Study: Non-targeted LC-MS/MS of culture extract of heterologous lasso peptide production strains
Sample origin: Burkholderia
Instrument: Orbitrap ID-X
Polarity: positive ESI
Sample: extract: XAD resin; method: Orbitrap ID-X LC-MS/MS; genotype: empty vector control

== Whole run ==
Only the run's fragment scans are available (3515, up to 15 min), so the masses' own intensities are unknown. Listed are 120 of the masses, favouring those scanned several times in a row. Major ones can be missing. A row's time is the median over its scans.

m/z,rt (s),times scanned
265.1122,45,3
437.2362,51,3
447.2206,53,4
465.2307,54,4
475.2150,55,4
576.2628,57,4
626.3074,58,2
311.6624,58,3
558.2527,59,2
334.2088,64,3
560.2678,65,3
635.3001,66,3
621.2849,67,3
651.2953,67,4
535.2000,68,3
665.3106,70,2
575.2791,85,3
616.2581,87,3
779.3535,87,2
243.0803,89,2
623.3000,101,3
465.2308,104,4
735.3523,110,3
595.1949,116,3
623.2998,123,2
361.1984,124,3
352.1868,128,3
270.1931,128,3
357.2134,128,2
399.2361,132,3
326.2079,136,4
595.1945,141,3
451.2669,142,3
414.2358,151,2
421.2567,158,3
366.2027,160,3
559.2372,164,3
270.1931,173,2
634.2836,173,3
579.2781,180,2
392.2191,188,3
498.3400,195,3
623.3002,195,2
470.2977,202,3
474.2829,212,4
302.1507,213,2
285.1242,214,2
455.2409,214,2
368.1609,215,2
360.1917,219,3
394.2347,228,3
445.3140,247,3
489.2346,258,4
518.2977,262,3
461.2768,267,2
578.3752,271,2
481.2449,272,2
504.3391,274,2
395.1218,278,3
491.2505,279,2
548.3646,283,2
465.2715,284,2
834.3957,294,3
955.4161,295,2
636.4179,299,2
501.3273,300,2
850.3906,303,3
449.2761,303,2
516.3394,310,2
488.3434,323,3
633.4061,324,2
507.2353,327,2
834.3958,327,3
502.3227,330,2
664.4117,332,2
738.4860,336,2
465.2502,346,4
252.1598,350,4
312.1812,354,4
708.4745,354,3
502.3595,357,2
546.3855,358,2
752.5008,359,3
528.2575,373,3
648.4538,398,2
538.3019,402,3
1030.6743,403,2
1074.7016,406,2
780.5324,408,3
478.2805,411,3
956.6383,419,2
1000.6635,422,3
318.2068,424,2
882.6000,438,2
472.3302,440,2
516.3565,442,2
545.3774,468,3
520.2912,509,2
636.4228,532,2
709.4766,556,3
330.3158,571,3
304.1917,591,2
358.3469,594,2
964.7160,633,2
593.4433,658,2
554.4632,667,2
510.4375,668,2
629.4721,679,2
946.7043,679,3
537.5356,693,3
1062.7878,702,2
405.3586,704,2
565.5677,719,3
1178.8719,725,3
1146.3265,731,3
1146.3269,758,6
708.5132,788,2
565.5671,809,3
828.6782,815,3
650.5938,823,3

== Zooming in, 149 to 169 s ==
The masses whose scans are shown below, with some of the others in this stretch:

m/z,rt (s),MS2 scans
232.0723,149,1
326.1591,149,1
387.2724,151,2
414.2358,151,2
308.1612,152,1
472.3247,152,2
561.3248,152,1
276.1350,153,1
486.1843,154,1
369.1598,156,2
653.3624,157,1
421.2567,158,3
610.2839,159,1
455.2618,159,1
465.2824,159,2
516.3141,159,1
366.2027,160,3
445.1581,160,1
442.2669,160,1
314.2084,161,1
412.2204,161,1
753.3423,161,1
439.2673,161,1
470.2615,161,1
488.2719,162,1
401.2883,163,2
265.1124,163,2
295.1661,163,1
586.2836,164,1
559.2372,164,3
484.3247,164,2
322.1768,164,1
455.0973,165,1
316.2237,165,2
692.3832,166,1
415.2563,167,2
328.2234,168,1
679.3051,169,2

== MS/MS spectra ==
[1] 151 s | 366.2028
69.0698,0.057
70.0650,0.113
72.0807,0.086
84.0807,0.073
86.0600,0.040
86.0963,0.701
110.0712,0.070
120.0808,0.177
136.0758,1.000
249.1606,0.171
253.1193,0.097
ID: [M+H]+ of C18H27N3O5; a weak lead is Tyr-Ile-Ala, CCC(C)C(NC(=O)C(N)Cc1ccc(O)cc1)C(=O)NC(C)C(=O)O or something close to it. Confidence 0.51.
Fragment ions:
- 69.0698: C5H9+
- 70.0650: C4H8N+
- 72.0807: C4H10N+
- 84.0807: C5H10N+
- 86.0600: C4H8NO+
- 86.0963: C5H12N+
- 110.0712: C5H8N3+
- 120.0808: C8H10N+
- 136.0758: C8H10NO+
- 249.1606: C14H21N2O2+
- 253.1193: C12H17N2O4+

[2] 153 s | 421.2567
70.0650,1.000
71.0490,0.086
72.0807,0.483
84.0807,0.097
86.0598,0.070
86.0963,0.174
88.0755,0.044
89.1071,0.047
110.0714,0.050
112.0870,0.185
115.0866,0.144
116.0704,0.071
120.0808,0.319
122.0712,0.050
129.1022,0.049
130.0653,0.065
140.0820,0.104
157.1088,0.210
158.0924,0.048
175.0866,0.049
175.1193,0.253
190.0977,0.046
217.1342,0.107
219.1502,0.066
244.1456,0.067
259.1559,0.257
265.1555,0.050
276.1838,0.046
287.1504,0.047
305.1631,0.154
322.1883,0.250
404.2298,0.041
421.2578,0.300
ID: [M+H]+ of C20H32N6O4; probably Arg-Phe-Val, CC(C)C(NC(=O)C(Cc1ccccc1)NC(=O)C(N)CCCN=C(N)N)C(=O)O or a near isomer. Confidence 0.77.
Fragment ions:
- 70.0650: C4H8N+
- 71.0490: C4H7O+
- 72.0807: C4H10N+
- 84.0807: C5H10N+
- 86.0598: C4H8NO+
- 86.0963: C5H12N+
- 88.0755: C4H10NO+
- 89.1071: C4H13N2+
- 110.0714: C5H8N3+
- 112.0870: C5H10N3+
- 115.0866: C5H11N2O+
- 116.0704: C5H10NO2+
- 120.0808: C8H10N+
- 122.0712: C6H8N3+
- 129.1022: C6H13N2O+
- 130.0653: C9H8N+
- 140.0820: C6H10N3O+
- 157.1088: C6H13N4O+
- 158.0924: C6H12N3O2+
- 175.0866: C10H11N2O+
- 175.1193: C6H15N4O2+
- 190.0977: C10H12N3O+
- 217.1342: C13H17N2O+
- 219.1502: C13H19N2O+
- 259.1559: C14H19N4O+
- 265.1555: C14H21N2O3+
- 287.1504: C15H19N4O2+
- 322.1883: C15H24N5O3+
- 404.2298: C20H30N5O4+
- 421.2578: precursor

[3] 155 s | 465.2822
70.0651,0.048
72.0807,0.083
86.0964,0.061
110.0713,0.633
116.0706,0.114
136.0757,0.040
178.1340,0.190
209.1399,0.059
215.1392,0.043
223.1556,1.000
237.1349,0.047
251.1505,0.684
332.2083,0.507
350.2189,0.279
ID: C22H37N6O5+; most likely C22H36N6O5 as [M+H]+. No structure assigned. Confidence 0.98.
Fragment ions:
- 70.0651: C4H8N+
- 72.0807: C4H10N+
- 86.0964: C5H12N+
- 110.0713: C5H8N3+
- 116.0706: C5H10NO2+
- 136.0757: C8H10NO+
- 178.1340: C10H16N3+
- 209.1399: C10H17N4O+
- 215.1392: C10H19N2O3+
- 223.1556: C11H19N4O+
- 237.1349: C11H17N4O2+
- 251.1505: C12H19N4O2+
- 332.2083: C17H26N5O2+
- 350.2189: C17H28N5O3+

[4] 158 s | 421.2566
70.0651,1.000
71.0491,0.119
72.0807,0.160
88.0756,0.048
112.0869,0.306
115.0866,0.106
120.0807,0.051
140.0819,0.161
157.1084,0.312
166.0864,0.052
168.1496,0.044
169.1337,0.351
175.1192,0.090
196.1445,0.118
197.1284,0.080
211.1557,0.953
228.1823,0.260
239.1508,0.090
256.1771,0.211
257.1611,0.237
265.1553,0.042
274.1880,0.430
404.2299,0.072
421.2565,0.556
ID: C20H33N6O4+; most likely C20H32N6O4 as [M+H]+. No structure assigned. Confidence 0.98. Class: Polypeptides.
Fragment ions:
- 70.0651: C4H8N+
- 71.0491: C4H7O+
- 72.0807: C4H10N+
- 88.0756: C4H10NO+
- 112.0869: C5H10N3+
- 115.0866: C5H11N2O+
- 120.0807: C8H10N+
- 140.0819: C6H10N3O+
- 157.1084: C6H13N4O+
- 166.0864: C9H12NO2+
- 168.1496: C9H18N3+
- 169.1337: C9H17N2O+
- 175.1192: C6H15N4O2+
- 196.1445: C10H18N3O+
- 197.1284: C10H17N2O2+
- 211.1557: C10H19N4O+
- 228.1823: C10H22N5O+
- 239.1508: C11H19N4O2+
- 256.1771: C11H22N5O2+
- 257.1611: C11H21N4O3+
- 265.1553: C14H21N2O3+
- 274.1880: C11H24N5O3+
- 404.2299: C20H30N5O4+
- 421.2565: precursor
Structure candidates for C20H32N6O4 [M+H]+, most likely first:
- 49% Arg-Val-Phe, CC(C)C(NC(=O)C(N)CCCN=C(N)N)C(=O)NC(Cc1ccccc1)C(=O)O
- 51% none of these

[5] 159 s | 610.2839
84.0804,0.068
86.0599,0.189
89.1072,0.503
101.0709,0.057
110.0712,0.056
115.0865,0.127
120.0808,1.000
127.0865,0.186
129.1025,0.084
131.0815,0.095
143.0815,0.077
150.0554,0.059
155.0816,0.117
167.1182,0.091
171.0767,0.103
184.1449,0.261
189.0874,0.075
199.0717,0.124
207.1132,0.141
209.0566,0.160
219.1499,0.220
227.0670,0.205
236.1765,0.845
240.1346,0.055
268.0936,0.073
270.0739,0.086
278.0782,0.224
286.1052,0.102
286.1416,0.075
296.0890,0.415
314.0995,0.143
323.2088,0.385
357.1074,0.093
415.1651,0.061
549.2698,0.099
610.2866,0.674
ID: By mass alone: 171.0767 C7H11N2O3+, 167.1182 C9H15N2O+, 155.0816 C7H11N2O2+, 143.0815 C6H11N2O2+, 131.0815 C5H11N2O2+, 129.1025 C6H13N2O+, 127.0865 C6H11N2O+, 120.0808 C8H10N+, 115.0865 C5H11N2O+, 110.0712 C5H8N3+, 101.0709 C4H9N2O+, 89.1072 C4H13N2+, 86.0599 C4H8NO+, 84.0804 C5H10N+.

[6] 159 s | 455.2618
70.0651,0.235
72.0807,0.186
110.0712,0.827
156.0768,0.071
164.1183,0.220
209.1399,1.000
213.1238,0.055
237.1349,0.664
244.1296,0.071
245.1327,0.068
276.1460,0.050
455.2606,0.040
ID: C20H35N6O6+; most likely C20H34N6O6 as [M+H]+. No structure assigned. Confidence 0.79. Class: Polypeptides.
Fragment ions:
- 70.0651: C4H8N+
- 72.0807: C4H10N+
- 110.0712: C5H8N3+
- 156.0768: C6H10N3O2+
- 164.1183: C9H14N3+
- 209.1399: C10H17N4O+
- 213.1238: C10H17N2O3+
- 237.1349: C11H17N4O2+
- 244.1296: C10H18N3O4+
- 276.1460: C13H18N5O2+
- 455.2606: precursor

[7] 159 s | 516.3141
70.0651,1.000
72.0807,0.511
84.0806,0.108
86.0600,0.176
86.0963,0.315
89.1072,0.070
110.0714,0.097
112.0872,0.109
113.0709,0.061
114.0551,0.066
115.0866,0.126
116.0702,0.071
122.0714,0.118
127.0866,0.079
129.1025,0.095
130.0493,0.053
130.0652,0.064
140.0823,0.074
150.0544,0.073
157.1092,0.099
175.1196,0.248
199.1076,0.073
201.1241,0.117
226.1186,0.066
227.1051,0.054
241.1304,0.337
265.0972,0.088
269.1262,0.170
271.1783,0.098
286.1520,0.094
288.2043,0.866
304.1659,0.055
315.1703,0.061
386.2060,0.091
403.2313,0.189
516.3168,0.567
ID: By mass alone: 140.0823 C6H10N3O+, 130.0652 C9H8N+, 129.1025 C6H13N2O+, 127.0866 C6H11N2O+, 122.0714 C6H8N3+, 116.0702 C5H10NO2+, 115.0866 C5H11N2O+, 114.0551 C5H8NO2+, 113.0709 C5H9N2O+, 112.0872 C5H10N3+, 110.0714 C5H8N3+, 89.1072 C4H13N2+, 86.0963 C5H12N+, 86.0600 C4H8NO+, 84.0806 C5H10N+, 72.0807 C4H10N+, 70.0651 C4H8N+.

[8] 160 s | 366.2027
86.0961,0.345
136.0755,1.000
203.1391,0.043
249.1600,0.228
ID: [M+H]+ of C18H27N3O5; a weak lead is Tyr-Leu-Ala, CC(C)CC(NC(=O)C(N)Cc1ccc(O)cc1)C(=O)NC(C)C(=O)O or something close to it. Confidence 0.52.
Fragment ions:
- 86.0961: C5H12N+
- 136.0755: C8H10NO+
- 203.1391: C9H19N2O3+
- 249.1600: C14H21N2O2+
Structure candidates for C18H27N3O5 [M+H]+, most likely first:
- 8% Tyr-Leu-Ala, CC(C)CC(NC(=O)C(N)Cc1ccc(O)cc1)C(=O)NC(C)C(=O)O
- 3% Tyr-Ile-Ala, CCC(C)C(NC(=O)C(N)Cc1ccc(O)cc1)C(=O)NC(C)C(=O)O
- 89% none of these

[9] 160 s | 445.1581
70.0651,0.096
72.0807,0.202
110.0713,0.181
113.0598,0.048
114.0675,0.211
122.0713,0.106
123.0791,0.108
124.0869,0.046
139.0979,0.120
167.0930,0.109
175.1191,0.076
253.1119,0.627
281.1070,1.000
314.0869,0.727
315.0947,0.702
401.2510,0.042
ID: By mass alone: 167.0930 C7H11N4O+, 139.0979 C6H11N4+, 122.0713 C6H8N3+, 110.0713 C5H8N3+, 72.0807 C4H10N+, 70.0651 C4H8N+. Candidate ion formulas, none certain: C18H29N4O5S2+, score 0.30.

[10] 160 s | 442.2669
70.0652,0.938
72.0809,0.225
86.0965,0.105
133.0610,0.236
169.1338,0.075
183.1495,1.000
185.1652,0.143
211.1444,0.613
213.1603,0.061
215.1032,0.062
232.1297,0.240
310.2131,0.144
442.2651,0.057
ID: C20H36N5O6+; most likely C20H35N5O6 as [M+H]+. No structure assigned. Confidence 0.97.
Fragment ions:
- 70.0652: C4H8N+
- 72.0809: C4H10N+
- 86.0965: C5H12N+
- 133.0610: C4H9N2O3+
- 169.1338: C9H17N2O+
- 183.1495: C10H19N2O+
- 185.1652: C10H21N2O+
- 211.1444: C11H19N2O2+
- 213.1603: C11H21N2O2+
- 215.1032: C9H15N2O4+
- 232.1297: C9H18N3O4+
- 310.2131: C16H28N3O3+
- 442.2651: precursor

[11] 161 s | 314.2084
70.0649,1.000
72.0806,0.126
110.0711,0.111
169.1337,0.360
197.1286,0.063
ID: [M+H]+ of C15H27N3O4; a weak lead is Pro-Val-Val, CC(C)C(NC(=O)C(NC(=O)C1CCCN1)C(C)C)C(=O)O or something close to it. Confidence 0.66.
Fragment ions:
- 70.0649: C4H8N+
- 72.0806: C4H10N+
- 110.0711: C5H8N3+
- 169.1337: C9H17N2O+
- 197.1286: C10H17N2O2+

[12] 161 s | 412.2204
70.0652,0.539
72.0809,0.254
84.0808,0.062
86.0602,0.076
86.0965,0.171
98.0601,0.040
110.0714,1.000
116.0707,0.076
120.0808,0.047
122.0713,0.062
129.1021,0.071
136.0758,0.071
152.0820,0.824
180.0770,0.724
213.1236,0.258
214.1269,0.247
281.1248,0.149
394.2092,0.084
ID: By mass alone: 152.0820 C7H10N3O+, 136.0758 C8H10NO+, 129.1021 C6H13N2O+, 122.0713 C6H8N3+, 116.0707 C5H10NO2+, 110.0714 C5H8N3+, 86.0965 C5H12N+, 86.0602 C4H8NO+, 84.0808 C5H10N+, 72.0809 C4H10N+, 70.0652 C4H8N+. Candidate ion formulas, none certain: C18H30N5O6+, score 0.43.

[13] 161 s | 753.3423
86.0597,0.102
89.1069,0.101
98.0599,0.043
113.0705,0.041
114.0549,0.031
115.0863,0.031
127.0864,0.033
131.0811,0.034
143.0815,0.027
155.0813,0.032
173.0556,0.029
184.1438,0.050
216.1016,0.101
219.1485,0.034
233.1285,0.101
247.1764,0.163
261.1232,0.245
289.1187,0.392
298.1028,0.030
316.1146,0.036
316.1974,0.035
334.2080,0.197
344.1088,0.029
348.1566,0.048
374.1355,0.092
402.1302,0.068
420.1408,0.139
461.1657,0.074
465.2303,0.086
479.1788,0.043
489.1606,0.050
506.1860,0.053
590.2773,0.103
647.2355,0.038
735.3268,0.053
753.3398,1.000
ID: By mass alone: 173.0556 C6H9N2O4+, 155.0813 C7H11N2O2+, 143.0815 C6H11N2O2+, 131.0811 C5H11N2O2+, 127.0864 C6H11N2O+, 115.0863 C5H11N2O+, 114.0549 C5H8NO2+, 113.0705 C5H9N2O+, 98.0599 C5H8NO+, 89.1069 C4H13N2+, 86.0597 C4H8NO+.

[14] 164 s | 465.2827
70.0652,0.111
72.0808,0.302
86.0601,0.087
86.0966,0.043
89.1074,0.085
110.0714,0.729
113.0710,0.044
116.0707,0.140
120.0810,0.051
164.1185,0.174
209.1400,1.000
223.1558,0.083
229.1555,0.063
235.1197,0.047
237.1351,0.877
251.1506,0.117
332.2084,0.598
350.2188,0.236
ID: C22H37N6O5+; most likely C22H36N6O5 as [M+H]+. No structure assigned. Confidence 0.95.
Fragment ions:
- 70.0652: C4H8N+
- 72.0808: C4H10N+
- 86.0601: C4H8NO+
- 86.0966: C5H12N+
- 89.1074: C4H13N2+
- 110.0714: C5H8N3+
- 113.0710: C5H9N2O+
- 116.0707: C5H10NO2+
- 120.0810: C8H10N+
- 164.1185: C9H14N3+
- 209.1400: C10H17N4O+
- 223.1558: C11H19N4O+
- 229.1555: C11H21N2O3+
- 235.1197: C11H15N4O2+
- 237.1351: C11H17N4O2+
- 251.1506: C12H19N4O2+
- 332.2084: C17H26N5O2+
- 350.2188: C17H28N5O3+

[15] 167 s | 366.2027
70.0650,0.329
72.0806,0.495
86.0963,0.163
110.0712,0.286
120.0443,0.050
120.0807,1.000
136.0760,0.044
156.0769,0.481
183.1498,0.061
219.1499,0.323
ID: C18H28N3O5+; most likely C18H27N3O5 as [M+H]+. No structure assigned. Confidence 0.88. Class: Polypeptides. A better scan would help confirm this.
Fragment ions:
- 70.0650: C4H8N+
- 72.0806: C4H10N+
- 86.0963: C5H12N+
- 110.0712: C5H8N3+
- 120.0443: C7H6NO+
- 120.0807: C8H10N+
- 136.0760: C8H10NO+
- 156.0769: C6H10N3O2+
- 183.1498: C10H19N2O+
- 219.1499: C13H19N2O+
Structure candidates for C18H27N3O5 [M+H]+, most likely first:
- 14% Phe-Ile-Ser, CCC(C)C(NC(=O)C(N)Cc1ccccc1)C(=O)NC(CO)C(=O)O
- 13% Phe-Leu-Ser, CC(C)CC(NC(=O)C(N)Cc1ccccc1)C(=O)NC(CO)C(=O)O
- 73% none of these

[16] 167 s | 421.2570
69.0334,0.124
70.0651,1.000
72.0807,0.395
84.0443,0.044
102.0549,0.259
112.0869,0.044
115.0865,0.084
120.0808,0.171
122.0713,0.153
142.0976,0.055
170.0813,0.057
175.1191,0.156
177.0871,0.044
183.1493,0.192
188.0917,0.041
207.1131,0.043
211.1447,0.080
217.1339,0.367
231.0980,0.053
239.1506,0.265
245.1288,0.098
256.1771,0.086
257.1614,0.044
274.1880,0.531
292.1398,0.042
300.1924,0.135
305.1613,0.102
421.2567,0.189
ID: C20H33N6O4+; most likely C20H32N6O4 as [M+H]+. No structure assigned. Confidence 0.78.
Fragment ions:
- 69.0334: C4H5O+
- 70.0651: C4H8N+
- 72.0807: C4H10N+
- 84.0443: C4H6NO+
- 102.0549: C4H8NO2+
- 112.0869: C5H10N3+
- 115.0865: C5H11N2O+
- 120.0808: C8H10N+
- 122.0713: C6H8N3+
- 142.0976: C6H12N3O+
- 170.0813: C8H12NO3+
- 175.1191: C6H15N4O2+
- 177.0871: C6H13N2O4+
- 183.1493: C10H19N2O+
- 188.0917: C8H14NO4+
- 207.1131: C11H15N2O2+
- 211.1447: C11H19N2O2+
- 217.1339: C13H17N2O+
- 239.1506: C11H19N4O2+
- 245.1288: C14H17N2O2+
- 256.1771: C11H22N5O2+
- 257.1614: C11H21N4O3+
- 274.1880: C11H24N5O3+
- 292.1398: C13H18N5O3+
- 300.1924: C14H26N3O4+
- 305.1613: C15H21N4O3+
- 421.2567: precursor
Structure candidates for C20H32N6O4 [M+H]+, most likely first:
- 48% Val-Arg-Phe, CC(C)C(N)C(=O)NC(CCCN=C(N)N)C(=O)NC(Cc1ccccc1)C(=O)O
- 52% none of these

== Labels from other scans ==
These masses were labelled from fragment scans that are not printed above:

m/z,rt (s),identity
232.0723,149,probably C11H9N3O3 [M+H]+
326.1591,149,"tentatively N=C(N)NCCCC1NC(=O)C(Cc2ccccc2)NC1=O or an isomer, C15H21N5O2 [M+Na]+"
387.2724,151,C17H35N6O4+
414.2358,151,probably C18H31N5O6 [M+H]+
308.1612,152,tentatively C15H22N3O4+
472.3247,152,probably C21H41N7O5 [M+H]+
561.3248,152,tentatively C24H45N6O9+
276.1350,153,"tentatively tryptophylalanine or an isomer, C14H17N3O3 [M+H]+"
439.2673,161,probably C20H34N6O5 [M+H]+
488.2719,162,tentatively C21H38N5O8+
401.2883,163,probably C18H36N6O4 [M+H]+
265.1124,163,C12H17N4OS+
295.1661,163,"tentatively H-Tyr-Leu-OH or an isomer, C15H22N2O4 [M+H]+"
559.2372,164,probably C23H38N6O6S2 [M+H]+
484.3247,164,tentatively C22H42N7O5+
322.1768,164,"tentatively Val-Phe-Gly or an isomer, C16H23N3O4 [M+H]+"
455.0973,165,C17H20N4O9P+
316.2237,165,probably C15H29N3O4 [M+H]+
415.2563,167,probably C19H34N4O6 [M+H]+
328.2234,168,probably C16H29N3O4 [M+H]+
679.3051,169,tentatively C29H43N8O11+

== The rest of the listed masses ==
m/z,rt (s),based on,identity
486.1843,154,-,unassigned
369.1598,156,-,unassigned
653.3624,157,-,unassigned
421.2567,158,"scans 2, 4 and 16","likely Arg-Phe-Val or an isomer, C20H32N6O4 [M+H]+"
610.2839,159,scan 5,unassigned
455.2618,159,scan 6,probably C20H34N6O6 [M+H]+
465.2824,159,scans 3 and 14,probably C22H36N6O5 [M+H]+
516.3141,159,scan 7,unassigned
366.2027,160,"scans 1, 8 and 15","tentatively Tyr-Ile-Ala or an isomer, C18H27N3O5 [M+H]+"
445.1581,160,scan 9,unassigned
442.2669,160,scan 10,probably C20H35N5O6 [M+H]+
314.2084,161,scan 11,"tentatively Pro-Val-Val or an isomer, C15H27N3O4 [M+H]+"
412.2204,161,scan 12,unassigned
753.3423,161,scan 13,unassigned
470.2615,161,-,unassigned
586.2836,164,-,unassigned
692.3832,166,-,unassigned